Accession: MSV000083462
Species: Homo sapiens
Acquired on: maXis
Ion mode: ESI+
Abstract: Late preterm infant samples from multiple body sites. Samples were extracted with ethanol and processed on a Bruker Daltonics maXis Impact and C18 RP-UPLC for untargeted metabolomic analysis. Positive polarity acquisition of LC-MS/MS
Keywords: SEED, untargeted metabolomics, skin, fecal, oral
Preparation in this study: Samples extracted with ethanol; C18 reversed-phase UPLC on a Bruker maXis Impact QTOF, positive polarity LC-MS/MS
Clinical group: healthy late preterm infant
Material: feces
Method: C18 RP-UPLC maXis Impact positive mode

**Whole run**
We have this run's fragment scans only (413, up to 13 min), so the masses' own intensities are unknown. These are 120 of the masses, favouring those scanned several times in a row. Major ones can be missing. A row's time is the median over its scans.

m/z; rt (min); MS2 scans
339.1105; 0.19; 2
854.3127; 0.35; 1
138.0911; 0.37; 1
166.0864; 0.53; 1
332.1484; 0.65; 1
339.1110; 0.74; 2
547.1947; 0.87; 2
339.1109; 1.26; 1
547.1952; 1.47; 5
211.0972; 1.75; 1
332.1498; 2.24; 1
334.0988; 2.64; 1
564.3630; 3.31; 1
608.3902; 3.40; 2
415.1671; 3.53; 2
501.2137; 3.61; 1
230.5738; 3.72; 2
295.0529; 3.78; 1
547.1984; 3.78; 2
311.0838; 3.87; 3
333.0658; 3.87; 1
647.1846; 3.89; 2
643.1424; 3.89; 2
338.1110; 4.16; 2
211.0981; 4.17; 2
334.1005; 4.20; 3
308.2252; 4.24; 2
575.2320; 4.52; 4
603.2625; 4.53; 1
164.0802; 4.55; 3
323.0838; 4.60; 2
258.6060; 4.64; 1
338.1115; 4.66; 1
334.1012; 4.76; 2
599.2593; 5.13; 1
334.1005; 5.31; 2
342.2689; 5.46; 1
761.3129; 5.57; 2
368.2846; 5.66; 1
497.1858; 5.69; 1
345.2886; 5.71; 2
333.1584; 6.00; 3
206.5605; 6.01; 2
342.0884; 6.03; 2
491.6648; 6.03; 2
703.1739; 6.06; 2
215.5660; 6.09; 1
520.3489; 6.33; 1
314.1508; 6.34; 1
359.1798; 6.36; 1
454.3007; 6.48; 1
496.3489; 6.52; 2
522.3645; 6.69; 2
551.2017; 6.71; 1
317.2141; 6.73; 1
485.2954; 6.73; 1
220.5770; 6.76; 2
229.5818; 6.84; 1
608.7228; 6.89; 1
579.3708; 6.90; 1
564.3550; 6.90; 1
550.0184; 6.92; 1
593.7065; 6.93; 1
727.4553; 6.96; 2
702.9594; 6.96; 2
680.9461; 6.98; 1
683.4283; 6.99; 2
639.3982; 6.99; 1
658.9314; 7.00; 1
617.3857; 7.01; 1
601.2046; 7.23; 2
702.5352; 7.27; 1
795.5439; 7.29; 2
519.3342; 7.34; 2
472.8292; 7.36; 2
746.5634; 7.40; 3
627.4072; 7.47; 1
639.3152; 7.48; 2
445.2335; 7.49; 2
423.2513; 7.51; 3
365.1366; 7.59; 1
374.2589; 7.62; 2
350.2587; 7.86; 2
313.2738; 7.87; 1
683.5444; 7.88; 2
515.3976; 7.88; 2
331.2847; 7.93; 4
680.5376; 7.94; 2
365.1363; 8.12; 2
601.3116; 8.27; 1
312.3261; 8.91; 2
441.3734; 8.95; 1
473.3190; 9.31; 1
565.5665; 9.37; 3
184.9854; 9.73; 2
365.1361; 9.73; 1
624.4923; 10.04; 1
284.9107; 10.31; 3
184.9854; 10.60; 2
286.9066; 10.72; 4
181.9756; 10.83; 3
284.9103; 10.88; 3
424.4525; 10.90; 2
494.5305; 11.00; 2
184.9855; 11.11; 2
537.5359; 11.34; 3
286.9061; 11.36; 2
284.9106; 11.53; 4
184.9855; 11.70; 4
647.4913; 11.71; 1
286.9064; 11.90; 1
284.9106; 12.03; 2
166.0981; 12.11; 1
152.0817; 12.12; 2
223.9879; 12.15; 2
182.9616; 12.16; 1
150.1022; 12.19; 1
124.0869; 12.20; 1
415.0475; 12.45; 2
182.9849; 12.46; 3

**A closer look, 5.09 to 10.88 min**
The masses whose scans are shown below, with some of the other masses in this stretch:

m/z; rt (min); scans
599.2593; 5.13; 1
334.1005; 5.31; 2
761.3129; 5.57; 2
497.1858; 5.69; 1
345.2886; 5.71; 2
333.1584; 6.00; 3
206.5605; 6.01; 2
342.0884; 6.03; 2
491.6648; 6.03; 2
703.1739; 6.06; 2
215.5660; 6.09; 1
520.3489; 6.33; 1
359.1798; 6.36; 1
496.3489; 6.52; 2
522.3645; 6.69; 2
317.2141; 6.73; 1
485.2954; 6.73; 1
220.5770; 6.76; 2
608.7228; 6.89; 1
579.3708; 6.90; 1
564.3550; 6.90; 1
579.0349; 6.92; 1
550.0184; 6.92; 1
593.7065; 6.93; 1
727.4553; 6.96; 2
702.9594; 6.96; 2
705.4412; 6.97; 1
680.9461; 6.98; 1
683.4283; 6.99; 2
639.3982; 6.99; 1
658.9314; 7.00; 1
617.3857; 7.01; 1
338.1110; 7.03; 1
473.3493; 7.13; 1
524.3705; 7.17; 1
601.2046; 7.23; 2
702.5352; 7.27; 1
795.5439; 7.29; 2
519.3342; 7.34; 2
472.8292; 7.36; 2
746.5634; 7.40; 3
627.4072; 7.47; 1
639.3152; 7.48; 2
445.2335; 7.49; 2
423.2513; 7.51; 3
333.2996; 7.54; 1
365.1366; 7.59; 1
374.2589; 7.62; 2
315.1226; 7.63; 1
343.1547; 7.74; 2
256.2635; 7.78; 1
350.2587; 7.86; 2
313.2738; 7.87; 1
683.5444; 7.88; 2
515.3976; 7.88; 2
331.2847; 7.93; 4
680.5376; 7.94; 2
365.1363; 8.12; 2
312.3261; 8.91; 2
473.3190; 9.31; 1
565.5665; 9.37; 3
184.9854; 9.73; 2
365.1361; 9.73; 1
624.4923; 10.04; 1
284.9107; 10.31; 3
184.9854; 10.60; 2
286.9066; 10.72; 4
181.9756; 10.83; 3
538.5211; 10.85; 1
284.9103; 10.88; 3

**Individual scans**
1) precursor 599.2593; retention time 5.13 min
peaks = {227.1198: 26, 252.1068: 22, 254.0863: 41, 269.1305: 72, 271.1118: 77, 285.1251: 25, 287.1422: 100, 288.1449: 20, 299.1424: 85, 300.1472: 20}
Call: Likely formula C33H34N4O7 ([M+H]+, ion C33H35N4O7+). Class: Tetrapyrroles and derivatives.
Chance of each structure for C33H34N4O7 [M+H]+: C=CC1=C(C)C(=Cc2[nH]c(C(=O)c3[nH]c(C=C4NC(=O)C(C)=C4C=C)c(C)c3CCC(=O)O)c(CCC(=O)O)c2C)NC1=O (45%) | other (55%)
Fragment ions: m/z 271.1118 C20H15O+ | m/z 252.1068 C9H18NO7+ | m/z 227.1198 C14H15N2O+

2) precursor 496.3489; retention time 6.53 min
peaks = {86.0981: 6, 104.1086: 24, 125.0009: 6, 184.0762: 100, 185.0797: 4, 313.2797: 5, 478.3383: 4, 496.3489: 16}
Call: Ranked ion formulas (unconfirmed): C24H50NO9+ 0.88. If C24H50NO9+: fragment formulas: 184.0762 C12H10NO+, 104.1086 C5H14NO+, 86.0981 C5H12N+.

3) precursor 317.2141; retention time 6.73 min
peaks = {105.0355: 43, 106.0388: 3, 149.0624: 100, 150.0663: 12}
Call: Ranked ion formulas (unconfirmed): C17H33O3S+ 0.28.

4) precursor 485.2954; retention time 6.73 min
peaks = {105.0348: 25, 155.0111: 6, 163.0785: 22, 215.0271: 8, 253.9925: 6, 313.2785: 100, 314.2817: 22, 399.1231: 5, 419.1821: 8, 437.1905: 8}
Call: Tentative composition C24H47NaO6P+. This ion alone may not settle the call. Some main peaks are unassigned, so the spectrum may be mixed.

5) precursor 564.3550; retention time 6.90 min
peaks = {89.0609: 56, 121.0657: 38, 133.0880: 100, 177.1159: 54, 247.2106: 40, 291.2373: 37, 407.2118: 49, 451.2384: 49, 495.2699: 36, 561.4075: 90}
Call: By mass alone: 89.0609 C4H9O2+.

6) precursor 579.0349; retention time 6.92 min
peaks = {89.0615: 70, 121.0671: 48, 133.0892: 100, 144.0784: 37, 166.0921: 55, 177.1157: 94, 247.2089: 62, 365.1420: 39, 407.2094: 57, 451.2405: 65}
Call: By mass alone: 89.0615 C4H9O2+.

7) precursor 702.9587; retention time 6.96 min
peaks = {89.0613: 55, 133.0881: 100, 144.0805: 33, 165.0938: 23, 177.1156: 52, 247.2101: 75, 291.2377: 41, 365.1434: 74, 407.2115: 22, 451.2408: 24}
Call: By mass alone: 89.0613 C4H9O2+.

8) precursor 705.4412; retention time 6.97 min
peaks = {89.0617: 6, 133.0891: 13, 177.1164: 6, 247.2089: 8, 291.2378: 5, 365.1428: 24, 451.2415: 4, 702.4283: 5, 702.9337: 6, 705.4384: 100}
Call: By mass alone: 89.0617 C4H9O2+.

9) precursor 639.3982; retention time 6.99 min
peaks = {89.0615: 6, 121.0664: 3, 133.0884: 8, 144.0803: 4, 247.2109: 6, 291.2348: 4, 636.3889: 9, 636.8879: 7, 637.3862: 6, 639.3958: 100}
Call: By mass alone: 89.0615 C4H9O2+.

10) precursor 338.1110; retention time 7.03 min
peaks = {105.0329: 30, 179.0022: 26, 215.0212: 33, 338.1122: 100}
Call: Tentative composition C18H18NaO5+. The selected precursor is its M+1 isotope peak.

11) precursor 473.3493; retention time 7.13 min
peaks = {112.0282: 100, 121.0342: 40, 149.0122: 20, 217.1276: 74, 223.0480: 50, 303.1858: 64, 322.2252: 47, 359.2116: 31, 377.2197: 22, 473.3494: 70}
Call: Tentative composition C26H49O7+. This scan alone may not settle the call. Some main peaks are unassigned, so the spectrum may be mixed.

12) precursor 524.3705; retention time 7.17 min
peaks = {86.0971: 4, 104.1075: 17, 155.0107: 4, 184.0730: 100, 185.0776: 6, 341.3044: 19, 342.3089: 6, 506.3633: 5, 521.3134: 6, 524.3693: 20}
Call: Fragments are those of a lysophosphatidylcholine. Mass fits LPC 18:0, C26H54NO7P, as [M+H]+.
Fragment ions: m/z 524.3693 precursor | m/z 506.3633 C26H53NO6P+ | m/z 341.3044 C21H41O3+ | m/z 184.0730 C5H15NO4P+ | m/z 155.0107 C3H8O5P+ | m/z 104.1075 C5H14NO+ | m/z 86.0971 C5H12N+

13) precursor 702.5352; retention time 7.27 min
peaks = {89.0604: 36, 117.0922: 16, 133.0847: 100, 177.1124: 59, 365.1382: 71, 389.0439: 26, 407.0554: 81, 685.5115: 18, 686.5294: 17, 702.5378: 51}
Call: Tentative composition C35H76NO12+.
Chance of each structure for C35H72O12 [M+NH4]+: CCCCCCCCCCCCCOCCOCCOCCOCCOCCOCCOCCOCCOCCOCCOCCO (34%) | CC(C)CCCCCCCCCCOCCOCCOCCOCCOCCOCCOCCOCCOCCOCCOCCO (4%) | other (62%)
Fragment ions: m/z 702.5378 precursor | m/z 685.5115 C35H73O12+ | m/z 177.1124 C8H17O4+ | m/z 133.0847 C6H13O3+ | m/z 117.0922 C6H13O2+ | m/z 89.0604 C4H9O2+

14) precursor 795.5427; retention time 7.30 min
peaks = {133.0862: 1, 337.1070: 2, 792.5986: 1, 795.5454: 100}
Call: Tentative composition C39H80NaO14+. This ion alone may not settle the call.

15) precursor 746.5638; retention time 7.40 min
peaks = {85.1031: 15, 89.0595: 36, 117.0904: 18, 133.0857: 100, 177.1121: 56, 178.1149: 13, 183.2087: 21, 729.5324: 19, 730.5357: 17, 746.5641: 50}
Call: Likely formula C37H76O13 ([M+NH4]+, ion C37H80NO13+). Class: Organooxygen compounds.
Chance of each structure for C37H76O13 [M+NH4]+: CCCCCCCCCCCCCOCCOCCOCCOCCOCCOCCOCCOCCOCCOCCOCCOCCO (44%) | other (56%)
Fragment ions: m/z 746.5641 precursor | m/z 730.5357 C36H76NO13+ | m/z 729.5324 C37H77O13+ | m/z 177.1121 C8H17O4+ | m/z 133.0857 C6H13O3+ | m/z 117.0904 C6H13O2+ | m/z 89.0595 C4H9O2+ | m/z 85.1031 C6H13+

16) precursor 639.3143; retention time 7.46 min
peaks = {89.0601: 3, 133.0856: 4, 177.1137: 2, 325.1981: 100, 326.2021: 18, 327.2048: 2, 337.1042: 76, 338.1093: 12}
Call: Ranked ion formulas (unconfirmed): C36H47O10+ 0.11.

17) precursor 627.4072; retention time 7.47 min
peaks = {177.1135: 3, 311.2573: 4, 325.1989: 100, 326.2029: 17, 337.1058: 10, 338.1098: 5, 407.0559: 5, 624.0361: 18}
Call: Tentative composition C32H60NaO10+.

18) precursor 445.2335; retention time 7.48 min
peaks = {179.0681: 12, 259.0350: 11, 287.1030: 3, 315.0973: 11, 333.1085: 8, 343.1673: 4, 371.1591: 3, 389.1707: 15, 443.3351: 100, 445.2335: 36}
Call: Tentative composition C20H39NaO7P+.

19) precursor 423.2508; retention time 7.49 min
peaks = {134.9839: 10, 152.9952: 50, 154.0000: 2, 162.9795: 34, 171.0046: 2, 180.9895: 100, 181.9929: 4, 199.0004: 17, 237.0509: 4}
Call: Tentatively dibutyl 2-dibutoxyphosphorylbutanedioate, CCCCOC(=O)CC(C(=O)OCCCC)P(=O)(OCCCC)OCCCC (C20H39O7P, [M+H]+). This scan alone may not settle the call.
Chance of each structure for C20H39O7P [M+H]+: dibutyl 2-dibutoxyphosphorylbutanedioate, CCCCOC(=O)CC(C(=O)OCCCC)P(=O)(OCCCC)OCCCC (58%) | other (42%)
Fragment ions: m/z 199.0004 C4H8O7P+ | m/z 180.9895 C4H6O6P+ | m/z 162.9795 C4H4O5P+ | m/z 152.9952 C3H6O5P+ | m/z 134.9839 C3H4O4P+

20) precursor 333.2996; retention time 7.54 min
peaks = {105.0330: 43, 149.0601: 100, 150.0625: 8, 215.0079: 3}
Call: Tentative composition C19H41O4+. This scan alone may not settle the call.

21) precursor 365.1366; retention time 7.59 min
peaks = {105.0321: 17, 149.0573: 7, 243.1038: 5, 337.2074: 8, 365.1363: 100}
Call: Tentative composition C20H22NaO5+.
Chance of each structure for C20H22O5 [M+Na]+: 2-(2-benzoyloxypropoxy)propyl benzoate, CC(COC(=O)c1ccccc1)OCC(C)OC(=O)c1ccccc1 (12%) | other (88%)
Fragment ions: m/z 365.1363 precursor | m/z 243.1038 C15H15O3+ | m/z 149.0573 C7H10NaO2+

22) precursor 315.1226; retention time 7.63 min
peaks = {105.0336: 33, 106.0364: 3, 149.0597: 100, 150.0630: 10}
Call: Likely Diethylene glycol dibenzoate, O=C(OCCOCCOC(=O)c1ccccc1)c1ccccc1 or a close isomer (C18H18O5, [M+H]+).
Chance of each structure for C18H18O5 [M+H]+: Diethylene glycol dibenzoate, O=C(OCCOCCOC(=O)c1ccccc1)c1ccccc1 (42%) | other (58%)
Fragment ions: m/z 149.0597 C9H9O2+ | m/z 105.0336 C7H5O+

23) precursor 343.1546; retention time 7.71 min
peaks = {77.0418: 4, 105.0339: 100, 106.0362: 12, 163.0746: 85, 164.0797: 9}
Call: Tentatively Di(propylene glycol) dibenzoate, CC(COCC(C)OC(=O)c1ccccc1)OC(=O)c1ccccc1 (C20H22O5, [M+H]+).
Chance of each structure for C20H22O5 [M+H]+: Di(propylene glycol) dibenzoate, CC(COCC(C)OC(=O)c1ccccc1)OC(=O)c1ccccc1 (61%) | 2-(2-benzoyloxypropoxy)propyl benzoate, CC(COC(=O)c1ccccc1)OCC(C)OC(=O)c1ccccc1 (11%) | 3-(3-benzoyloxypropoxy)propyl benzoate, O=C(OCCCOCCCOC(=O)c1ccccc1)c1ccccc1 (10%) | 2-(1-benzoyloxypropan-2-yloxy)propyl benzoate, CC(COC(=O)c1ccccc1)OC(C)COC(=O)c1ccccc1 (9%) | other (9%)
Fragment ions: m/z 163.0746 C10H11O2+ | m/z 105.0339 C7H5O+

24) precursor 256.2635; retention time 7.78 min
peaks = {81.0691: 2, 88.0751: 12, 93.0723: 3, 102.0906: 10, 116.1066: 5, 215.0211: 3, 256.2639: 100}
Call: [M+H]+ of C16H33NO; a weak lead is Palmitamide, CCCCCCCCCCCCCCCC(N)=O or something close to it. Class: Fatty Acyls.
Chance of each structure for C16H33NO [M+H]+: Palmitamide, CCCCCCCCCCCCCCCC(N)=O (48%) | N-methylpentadecanamide, CCCCCCCCCCCCCCC(=O)NC (5%) | other (47%)
Fragment ions: m/z 256.2639 precursor | m/z 116.1066 C6H14NO+ | m/z 102.0906 C5H12NO+ | m/z 88.0751 C4H10NO+ | m/z 81.0691 C6H9+

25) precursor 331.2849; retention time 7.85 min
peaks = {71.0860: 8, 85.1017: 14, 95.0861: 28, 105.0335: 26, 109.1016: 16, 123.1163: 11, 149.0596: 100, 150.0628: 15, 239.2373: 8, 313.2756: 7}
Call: Ion formula C19H39O4+; adduct and structure open. This scan alone may not settle the call.

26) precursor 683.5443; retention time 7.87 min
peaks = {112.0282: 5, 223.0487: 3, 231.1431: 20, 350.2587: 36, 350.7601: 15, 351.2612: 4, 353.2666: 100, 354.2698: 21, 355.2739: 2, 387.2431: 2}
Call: Ion formula C38H76NaO8+; adduct and structure open.

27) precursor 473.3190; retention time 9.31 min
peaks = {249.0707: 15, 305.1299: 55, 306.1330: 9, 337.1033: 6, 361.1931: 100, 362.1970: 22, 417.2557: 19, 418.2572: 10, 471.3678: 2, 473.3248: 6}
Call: Likely formula C29H45O3P ([M+H]+, ion C29H46O3P+).
Chance of each structure for C29H45O3P [M+H]+: CC(C)(C)c1ccc(OP(C)(=O)Oc2ccc(C(C)(C)C)cc2C(C)(C)C)c(C(C)(C)C)c1 (25%) | bis(2,4-ditert-butylphenyl) methyl phosphite, COP(Oc1ccc(C(C)(C)C)cc1C(C)(C)C)Oc1ccc(C(C)(C)C)cc1C(C)(C)C (14%) | Cc1cc(C(C)(C)C)c(OP(O)Oc2ccc(C(C)(C)C)cc2C(C)(C)C)c(C(C)(C)C)c1 (11%) | other (50%)
Fragment ions: m/z 417.2557 C25H38O3P+ | m/z 361.1931 C21H30O3P+ | m/z 305.1299 C17H22O3P+

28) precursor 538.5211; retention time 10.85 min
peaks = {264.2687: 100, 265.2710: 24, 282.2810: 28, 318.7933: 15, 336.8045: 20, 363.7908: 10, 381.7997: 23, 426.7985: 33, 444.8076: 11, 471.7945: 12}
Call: [M+H]+ of Cer 18:1;O2/16:0, C34H67NO3 (rule-based lipid annotation).
Fragment ions: m/z 282.2810 C18H36NO+ | m/z 264.2687 C18H34N+

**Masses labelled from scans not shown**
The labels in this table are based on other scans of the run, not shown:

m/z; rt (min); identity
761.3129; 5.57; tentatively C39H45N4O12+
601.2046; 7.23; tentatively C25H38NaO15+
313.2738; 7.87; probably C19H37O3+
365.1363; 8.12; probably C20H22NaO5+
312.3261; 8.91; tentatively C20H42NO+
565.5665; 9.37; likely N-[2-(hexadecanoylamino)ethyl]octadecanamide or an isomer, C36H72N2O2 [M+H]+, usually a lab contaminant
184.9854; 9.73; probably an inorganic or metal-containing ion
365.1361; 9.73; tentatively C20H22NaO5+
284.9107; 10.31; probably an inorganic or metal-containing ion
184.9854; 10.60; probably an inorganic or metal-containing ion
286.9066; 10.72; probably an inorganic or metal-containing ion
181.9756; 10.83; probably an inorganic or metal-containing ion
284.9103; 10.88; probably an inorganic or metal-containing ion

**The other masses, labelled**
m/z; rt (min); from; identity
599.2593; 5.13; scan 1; probably C33H34N4O7 [M+H]+
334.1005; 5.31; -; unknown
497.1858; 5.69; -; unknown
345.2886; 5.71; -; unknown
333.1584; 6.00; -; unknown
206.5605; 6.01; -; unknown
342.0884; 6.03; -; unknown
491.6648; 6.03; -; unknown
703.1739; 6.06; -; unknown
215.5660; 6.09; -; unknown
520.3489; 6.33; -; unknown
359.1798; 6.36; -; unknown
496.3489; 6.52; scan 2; unknown
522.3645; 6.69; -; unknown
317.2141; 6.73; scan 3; unknown
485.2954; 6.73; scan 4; tentatively C24H47NaO6P+ (the spectrum may be mixed)
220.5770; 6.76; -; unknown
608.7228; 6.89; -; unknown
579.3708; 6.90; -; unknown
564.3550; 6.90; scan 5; unknown
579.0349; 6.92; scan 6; unknown
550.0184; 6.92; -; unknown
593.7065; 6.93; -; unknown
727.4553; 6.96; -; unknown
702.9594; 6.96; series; likely an ethoxylated polymer, one of a series with steps of C2H4O
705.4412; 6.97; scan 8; unknown
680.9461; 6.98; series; likely an ethoxylated polymer, one of a series with steps of C2H4O
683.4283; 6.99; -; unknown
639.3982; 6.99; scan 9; unknown
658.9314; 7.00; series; likely an ethoxylated polymer, one of a series with steps of C2H4O
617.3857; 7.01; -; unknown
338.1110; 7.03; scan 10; perhaps an isotope peak of C18H18NaO5+
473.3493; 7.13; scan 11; tentatively C26H49O7+ (the spectrum may be mixed)
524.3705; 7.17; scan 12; LPC 18:0, C26H54NO7P [M+H]+
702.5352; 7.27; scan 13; tentatively C35H76NO12+
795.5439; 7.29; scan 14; tentatively C39H80NaO14+
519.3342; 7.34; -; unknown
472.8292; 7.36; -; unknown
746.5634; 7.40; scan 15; probably C37H76O13 [M+NH4]+
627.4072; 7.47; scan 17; tentatively C32H60NaO10+
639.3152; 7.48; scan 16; unknown
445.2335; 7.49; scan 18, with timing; probably [M+Na]+ of the molecule that gives 423.2513 (tentatively dibutyl 2-dibutoxyphosphorylbutanedioate), usually a lab contaminant
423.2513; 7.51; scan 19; tentatively dibutyl 2-dibutoxyphosphorylbutanedioate, C20H39O7P [M+H]+, usually a lab contaminant
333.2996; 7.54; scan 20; tentatively C19H41O4+
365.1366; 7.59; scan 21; tentatively C20H22NaO5+
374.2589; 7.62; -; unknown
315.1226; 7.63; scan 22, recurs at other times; likely Diethylene glycol dibenzoate or an isomer, C18H18O5 [M+H]+, usually a lab contaminant (perhaps background, or a peak's tail)
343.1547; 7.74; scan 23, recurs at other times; tentatively Di(propylene glycol) dibenzoate, C20H22O5 [M+H]+, usually a lab contaminant (perhaps background, or a peak's tail)
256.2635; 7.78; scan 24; tentatively Palmitamide or an isomer, C16H33NO [M+H]+, usually a lab contaminant
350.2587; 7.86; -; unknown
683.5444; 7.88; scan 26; C38H76NaO8+
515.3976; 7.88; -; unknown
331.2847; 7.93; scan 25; probably C19H39O4+
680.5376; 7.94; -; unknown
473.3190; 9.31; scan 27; probably C29H45O3P [M+H]+
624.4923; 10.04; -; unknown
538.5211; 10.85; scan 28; Cer 18:1;O2/16:0, C34H67NO3 [M+H]+

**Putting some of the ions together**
- At 7.51 min, 2 masses probably come from one molecule, tentatively dibutyl 2-dibutoxyphosphorylbutanedioate (C20H39O7P), usually a lab contaminant: 423.2513 [M+H]+ and 445.2335 [M+Na]+.